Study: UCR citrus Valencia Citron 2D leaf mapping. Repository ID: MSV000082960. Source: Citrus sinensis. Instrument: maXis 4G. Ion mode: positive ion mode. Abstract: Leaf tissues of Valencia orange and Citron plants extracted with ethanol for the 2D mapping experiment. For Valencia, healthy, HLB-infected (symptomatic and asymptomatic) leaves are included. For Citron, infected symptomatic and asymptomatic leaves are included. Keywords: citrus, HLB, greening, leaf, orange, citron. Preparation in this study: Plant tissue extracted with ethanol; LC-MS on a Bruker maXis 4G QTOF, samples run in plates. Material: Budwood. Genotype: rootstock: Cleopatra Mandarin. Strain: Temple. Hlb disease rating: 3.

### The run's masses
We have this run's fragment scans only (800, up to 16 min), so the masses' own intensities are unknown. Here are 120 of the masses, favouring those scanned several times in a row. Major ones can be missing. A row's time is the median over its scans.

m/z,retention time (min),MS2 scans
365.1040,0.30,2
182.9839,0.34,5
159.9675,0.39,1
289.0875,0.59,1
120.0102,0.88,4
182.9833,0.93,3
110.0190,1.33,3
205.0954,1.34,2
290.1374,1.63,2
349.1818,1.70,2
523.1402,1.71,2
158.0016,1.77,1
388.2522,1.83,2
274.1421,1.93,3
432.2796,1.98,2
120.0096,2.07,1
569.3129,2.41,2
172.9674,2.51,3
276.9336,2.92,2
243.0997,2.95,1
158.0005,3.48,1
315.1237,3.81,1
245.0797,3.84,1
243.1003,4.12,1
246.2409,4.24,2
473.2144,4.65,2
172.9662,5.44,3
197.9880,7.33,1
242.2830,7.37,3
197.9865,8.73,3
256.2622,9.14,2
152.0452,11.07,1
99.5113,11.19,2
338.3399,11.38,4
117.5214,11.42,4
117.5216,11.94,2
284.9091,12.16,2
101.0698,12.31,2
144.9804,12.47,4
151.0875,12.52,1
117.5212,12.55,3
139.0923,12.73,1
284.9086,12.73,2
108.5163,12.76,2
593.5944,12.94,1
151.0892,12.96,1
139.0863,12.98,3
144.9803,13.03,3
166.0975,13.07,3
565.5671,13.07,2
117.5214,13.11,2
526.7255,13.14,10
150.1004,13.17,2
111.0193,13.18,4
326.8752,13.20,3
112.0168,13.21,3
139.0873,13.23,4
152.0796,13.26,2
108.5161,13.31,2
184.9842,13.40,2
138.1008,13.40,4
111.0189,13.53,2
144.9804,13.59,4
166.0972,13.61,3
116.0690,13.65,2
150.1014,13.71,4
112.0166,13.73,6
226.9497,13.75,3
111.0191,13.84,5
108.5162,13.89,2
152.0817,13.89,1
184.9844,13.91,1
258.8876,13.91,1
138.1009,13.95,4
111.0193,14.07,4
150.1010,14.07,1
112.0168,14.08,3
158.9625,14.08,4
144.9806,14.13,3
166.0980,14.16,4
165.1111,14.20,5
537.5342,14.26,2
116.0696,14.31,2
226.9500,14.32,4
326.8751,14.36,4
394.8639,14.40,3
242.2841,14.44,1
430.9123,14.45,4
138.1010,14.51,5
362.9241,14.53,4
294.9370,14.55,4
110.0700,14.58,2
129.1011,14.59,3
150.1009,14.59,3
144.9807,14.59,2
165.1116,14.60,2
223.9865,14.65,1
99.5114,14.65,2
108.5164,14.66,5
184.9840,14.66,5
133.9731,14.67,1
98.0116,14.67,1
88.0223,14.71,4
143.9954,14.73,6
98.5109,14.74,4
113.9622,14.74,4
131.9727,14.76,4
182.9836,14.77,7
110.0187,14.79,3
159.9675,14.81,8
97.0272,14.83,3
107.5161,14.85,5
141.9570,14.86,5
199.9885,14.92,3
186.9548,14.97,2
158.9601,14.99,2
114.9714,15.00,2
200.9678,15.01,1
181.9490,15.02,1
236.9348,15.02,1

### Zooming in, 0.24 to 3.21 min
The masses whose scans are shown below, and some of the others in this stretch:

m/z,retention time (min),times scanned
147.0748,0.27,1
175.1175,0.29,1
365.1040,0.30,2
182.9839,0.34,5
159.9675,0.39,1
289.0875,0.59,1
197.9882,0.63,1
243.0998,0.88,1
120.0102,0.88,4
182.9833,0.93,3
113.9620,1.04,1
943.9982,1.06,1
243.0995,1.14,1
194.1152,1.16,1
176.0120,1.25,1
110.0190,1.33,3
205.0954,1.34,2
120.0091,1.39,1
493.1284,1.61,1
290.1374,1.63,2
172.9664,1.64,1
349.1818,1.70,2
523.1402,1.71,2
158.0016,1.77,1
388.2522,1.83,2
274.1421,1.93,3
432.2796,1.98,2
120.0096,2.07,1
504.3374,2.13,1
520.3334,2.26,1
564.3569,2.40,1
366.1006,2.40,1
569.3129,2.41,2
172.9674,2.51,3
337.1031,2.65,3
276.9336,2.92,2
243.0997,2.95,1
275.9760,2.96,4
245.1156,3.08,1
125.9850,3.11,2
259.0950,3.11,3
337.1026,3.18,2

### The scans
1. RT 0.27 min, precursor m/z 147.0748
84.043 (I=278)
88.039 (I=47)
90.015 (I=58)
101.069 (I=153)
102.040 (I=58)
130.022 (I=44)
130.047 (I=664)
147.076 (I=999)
Neutral losses: NH3 to 130.047, CH2O2 to 101.069.

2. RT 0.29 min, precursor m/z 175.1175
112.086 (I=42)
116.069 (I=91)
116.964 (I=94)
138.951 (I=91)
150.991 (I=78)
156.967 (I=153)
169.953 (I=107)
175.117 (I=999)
The ion is C6H15N4O2+. This scan alone may not settle the call.

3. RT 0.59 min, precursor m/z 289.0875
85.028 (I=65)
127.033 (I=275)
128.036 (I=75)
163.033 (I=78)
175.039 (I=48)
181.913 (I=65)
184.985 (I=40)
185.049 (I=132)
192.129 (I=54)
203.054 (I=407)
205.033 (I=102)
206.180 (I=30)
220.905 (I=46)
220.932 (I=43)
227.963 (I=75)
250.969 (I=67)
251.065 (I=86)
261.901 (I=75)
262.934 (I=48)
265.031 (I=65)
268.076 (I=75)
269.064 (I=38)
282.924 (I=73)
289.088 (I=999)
The ion is C10H18NaO8+. This scan alone may not settle the call.

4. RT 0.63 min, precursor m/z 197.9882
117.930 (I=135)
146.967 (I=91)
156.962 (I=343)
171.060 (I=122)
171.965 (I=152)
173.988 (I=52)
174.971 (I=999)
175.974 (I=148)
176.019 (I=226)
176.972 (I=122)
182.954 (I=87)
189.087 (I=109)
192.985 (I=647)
Reads as inorganic or metal-containing ion. This scan alone may not settle the call. Confidence 0.75.

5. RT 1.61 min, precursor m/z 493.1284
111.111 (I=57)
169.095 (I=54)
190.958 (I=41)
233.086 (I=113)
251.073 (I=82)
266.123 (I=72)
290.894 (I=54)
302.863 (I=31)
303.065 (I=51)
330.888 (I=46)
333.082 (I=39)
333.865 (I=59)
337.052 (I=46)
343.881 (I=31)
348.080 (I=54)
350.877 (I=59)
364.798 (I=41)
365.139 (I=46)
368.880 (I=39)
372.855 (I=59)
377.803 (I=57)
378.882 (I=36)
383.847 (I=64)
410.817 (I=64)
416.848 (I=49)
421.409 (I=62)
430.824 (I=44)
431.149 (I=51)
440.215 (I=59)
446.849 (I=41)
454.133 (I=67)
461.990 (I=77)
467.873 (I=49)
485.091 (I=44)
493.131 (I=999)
Best ion formula, uncertain: C21H26NaO12+. This scan alone may not settle the call.

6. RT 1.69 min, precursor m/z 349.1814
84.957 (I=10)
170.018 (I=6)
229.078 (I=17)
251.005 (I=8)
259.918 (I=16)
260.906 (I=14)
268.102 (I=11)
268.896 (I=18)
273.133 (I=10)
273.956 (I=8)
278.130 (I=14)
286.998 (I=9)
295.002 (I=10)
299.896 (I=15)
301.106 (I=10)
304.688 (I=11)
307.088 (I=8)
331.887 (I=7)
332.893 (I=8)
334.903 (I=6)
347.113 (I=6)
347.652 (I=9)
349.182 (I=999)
Best ion formula, uncertain: C14H30NaO8+. This ion alone may not settle the call.

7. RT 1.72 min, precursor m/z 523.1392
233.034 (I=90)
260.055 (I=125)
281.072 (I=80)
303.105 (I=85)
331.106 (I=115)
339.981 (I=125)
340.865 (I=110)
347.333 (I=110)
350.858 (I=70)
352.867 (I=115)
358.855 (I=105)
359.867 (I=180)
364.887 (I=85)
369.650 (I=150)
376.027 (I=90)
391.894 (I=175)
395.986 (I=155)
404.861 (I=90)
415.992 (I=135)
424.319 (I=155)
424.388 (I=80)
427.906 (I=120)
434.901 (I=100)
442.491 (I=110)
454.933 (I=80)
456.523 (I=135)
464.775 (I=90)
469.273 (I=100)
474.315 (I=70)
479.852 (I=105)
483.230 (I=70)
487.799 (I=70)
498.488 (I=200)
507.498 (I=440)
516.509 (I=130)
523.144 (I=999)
The ion is C22H28NaO13+. This scan alone may not settle the call. Much of the strong signal is not assigned to this ion.

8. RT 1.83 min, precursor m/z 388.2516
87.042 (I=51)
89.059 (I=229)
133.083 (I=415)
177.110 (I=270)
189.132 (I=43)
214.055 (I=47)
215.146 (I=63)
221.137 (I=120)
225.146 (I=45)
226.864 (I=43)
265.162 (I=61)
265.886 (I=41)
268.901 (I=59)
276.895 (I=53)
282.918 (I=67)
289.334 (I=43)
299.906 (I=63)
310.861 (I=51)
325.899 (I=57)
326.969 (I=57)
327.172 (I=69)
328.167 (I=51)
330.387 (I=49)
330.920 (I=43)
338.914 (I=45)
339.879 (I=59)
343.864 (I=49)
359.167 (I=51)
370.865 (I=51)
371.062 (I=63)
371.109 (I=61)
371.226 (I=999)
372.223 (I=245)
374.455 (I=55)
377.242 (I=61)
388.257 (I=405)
Best ion formula, uncertain: C16H38NO9+. This scan alone may not settle the call. Confidence 0.88.
Assigned peaks:
- m/z 388.257 precursor
- m/z 372.223 C15H34NO9+
- m/z 371.226 C16H35O9+
- m/z 89.059 C4H9O2+

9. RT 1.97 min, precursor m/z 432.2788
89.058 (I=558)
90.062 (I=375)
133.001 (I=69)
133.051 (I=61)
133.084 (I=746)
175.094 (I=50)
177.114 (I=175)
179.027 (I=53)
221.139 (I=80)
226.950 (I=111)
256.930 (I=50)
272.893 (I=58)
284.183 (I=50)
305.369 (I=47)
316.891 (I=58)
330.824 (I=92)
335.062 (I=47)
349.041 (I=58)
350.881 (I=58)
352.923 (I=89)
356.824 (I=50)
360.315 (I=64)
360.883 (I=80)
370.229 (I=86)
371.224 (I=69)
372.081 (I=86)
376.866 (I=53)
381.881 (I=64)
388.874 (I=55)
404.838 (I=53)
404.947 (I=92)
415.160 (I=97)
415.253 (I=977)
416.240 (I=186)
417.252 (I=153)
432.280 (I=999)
Best ion formula, uncertain: C18H42NO10+. This spectrum alone may not be enough to confirm it.

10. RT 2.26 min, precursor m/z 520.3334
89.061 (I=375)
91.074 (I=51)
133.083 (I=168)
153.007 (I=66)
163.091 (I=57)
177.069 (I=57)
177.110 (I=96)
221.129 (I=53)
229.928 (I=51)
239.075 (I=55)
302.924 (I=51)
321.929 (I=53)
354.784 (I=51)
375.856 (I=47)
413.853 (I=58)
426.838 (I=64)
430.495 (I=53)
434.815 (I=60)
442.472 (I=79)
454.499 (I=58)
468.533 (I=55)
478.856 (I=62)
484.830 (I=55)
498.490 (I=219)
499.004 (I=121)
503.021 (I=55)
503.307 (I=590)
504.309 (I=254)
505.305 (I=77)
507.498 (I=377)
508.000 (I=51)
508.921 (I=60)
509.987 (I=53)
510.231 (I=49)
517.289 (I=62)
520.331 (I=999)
[M+NH4]+ of C22H46O12; best candidate, uncertain: undecaethylene glycol, OCCOCCOCCOCCOCCOCCOCCOCCOCCOCCOCCO.

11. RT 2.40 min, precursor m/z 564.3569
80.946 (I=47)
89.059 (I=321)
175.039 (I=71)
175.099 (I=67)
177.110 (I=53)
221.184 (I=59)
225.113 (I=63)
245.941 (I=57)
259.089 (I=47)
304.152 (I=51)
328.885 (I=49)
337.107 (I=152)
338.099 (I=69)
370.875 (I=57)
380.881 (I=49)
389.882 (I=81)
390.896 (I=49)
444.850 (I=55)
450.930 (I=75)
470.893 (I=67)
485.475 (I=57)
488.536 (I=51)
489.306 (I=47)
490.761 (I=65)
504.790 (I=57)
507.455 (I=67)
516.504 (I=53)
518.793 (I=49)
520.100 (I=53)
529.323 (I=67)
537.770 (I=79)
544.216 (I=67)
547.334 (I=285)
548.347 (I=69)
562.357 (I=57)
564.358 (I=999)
Neutral losses: H2O + NH3 to 529.323.

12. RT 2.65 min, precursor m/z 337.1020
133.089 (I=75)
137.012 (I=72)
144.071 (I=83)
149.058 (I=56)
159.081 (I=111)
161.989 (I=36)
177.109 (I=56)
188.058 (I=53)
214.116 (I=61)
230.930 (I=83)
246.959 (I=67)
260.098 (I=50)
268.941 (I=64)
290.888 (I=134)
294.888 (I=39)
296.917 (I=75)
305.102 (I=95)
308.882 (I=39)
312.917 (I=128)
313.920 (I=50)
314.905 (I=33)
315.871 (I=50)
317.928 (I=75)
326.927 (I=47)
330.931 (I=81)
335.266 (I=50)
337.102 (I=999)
Best ion formula, uncertain: C18H18NaO5+. This scan alone may not settle the call.

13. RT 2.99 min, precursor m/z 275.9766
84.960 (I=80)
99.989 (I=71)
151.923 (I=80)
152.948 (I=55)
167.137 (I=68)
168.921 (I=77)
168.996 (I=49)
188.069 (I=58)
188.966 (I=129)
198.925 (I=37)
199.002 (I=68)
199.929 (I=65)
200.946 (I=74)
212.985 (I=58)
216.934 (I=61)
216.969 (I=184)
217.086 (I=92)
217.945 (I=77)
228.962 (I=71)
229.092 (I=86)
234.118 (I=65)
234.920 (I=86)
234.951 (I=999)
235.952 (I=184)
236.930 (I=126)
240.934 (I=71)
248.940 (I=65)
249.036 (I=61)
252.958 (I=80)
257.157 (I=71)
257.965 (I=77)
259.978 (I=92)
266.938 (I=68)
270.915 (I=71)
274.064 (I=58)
Reads as inorganic or metal-containing ion. This scan alone may not settle the call. Confidence 0.78.

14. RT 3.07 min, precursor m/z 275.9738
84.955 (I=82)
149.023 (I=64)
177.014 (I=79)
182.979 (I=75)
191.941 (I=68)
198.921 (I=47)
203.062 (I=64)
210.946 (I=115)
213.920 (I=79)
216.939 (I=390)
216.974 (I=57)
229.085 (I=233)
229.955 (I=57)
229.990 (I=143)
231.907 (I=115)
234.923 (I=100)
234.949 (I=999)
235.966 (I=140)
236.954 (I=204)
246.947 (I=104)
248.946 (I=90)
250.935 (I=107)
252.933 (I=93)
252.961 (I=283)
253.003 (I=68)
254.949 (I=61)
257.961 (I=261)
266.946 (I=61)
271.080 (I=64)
Reads as inorganic or metal-containing ion. This scan alone may not settle the call. Confidence 0.71.

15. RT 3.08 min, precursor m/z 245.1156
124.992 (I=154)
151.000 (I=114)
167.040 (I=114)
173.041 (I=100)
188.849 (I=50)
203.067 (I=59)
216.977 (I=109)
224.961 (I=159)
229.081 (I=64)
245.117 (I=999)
The ion is C15H17O3+. This scan alone may not settle the call.

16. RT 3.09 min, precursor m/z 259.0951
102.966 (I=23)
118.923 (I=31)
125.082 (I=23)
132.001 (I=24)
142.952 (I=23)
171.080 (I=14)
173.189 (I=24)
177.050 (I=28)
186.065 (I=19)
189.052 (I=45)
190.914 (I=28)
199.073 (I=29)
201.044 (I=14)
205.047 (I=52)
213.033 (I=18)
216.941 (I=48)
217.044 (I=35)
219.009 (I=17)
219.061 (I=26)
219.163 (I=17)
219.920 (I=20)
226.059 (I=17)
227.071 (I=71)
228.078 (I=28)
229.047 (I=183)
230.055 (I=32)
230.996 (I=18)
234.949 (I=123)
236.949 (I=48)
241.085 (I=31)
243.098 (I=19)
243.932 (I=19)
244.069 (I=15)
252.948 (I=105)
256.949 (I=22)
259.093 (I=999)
Neutral losses: H2O to 241.085, C2H4O2 to 199.073.

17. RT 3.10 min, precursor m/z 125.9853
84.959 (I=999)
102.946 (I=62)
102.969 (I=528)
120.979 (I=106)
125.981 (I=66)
Likely calcium adduct ion: CaC3H4NO2+. Confidence 0.89.

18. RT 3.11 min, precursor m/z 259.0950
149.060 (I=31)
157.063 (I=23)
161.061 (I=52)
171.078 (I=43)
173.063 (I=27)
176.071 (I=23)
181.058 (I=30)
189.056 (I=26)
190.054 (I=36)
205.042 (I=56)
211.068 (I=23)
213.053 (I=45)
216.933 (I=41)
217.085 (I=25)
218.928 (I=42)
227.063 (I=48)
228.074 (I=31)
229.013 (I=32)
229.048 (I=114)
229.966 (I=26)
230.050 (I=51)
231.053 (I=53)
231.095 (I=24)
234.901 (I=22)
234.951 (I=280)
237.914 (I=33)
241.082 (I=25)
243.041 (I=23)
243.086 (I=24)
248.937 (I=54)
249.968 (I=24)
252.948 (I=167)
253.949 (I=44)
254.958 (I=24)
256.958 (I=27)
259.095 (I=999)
The ion is C15H15O4+. This scan alone may not settle the call.

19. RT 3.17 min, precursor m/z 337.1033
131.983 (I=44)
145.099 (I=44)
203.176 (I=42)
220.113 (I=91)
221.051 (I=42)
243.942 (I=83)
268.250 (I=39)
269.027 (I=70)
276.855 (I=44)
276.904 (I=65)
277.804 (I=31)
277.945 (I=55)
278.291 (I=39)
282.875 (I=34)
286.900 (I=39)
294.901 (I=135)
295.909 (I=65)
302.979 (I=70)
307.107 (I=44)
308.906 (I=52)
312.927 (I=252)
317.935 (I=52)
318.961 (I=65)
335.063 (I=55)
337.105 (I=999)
The ion is C18H18NaO5+. This ion alone may not settle the call.

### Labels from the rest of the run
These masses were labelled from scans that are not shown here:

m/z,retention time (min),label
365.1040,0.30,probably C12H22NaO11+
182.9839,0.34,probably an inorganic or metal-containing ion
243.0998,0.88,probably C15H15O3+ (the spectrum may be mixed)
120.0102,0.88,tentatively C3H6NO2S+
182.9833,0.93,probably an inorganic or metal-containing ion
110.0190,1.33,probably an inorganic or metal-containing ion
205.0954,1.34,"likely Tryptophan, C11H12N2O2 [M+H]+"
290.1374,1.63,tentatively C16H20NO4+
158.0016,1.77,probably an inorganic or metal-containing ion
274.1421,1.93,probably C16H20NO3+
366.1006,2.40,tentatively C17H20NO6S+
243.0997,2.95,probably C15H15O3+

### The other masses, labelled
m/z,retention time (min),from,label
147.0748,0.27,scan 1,not assigned
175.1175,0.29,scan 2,probably C6H15N4O2+
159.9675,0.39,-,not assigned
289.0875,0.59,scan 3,probably C10H18NaO8+
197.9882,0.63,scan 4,probably an inorganic or metal-containing ion
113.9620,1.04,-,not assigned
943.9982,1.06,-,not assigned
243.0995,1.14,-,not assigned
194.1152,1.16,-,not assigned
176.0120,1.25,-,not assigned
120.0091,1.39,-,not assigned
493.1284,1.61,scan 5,tentatively C21H26NaO12+
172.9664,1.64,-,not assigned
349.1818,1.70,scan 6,tentatively C14H30NaO8+
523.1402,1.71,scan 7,probably C22H28NaO13+ (the spectrum may be mixed)
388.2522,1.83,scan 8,tentatively C16H38NO9+
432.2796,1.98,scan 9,tentatively C18H42NO10+
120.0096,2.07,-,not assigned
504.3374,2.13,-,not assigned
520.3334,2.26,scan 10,"tentatively undecaethylene glycol, C22H46O12 [M+NH4]+, usually a lab contaminant"
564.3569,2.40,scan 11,not assigned
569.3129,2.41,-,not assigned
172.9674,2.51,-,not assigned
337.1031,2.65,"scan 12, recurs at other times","tentatively C18H18NaO5+ (perhaps background, or a peak's tail)"
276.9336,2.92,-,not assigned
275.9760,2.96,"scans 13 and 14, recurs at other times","probably an inorganic or metal-containing ion (perhaps background, or a peak's tail)"
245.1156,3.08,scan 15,probably C15H17O3+
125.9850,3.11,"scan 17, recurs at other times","probably a calcium adduct ion (perhaps background, or a peak's tail)"
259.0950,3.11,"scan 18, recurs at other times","probably C15H15O4+ (perhaps background, or a peak's tail)"
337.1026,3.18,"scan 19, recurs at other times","probably C18H18NaO5+ (perhaps background, or a peak's tail)"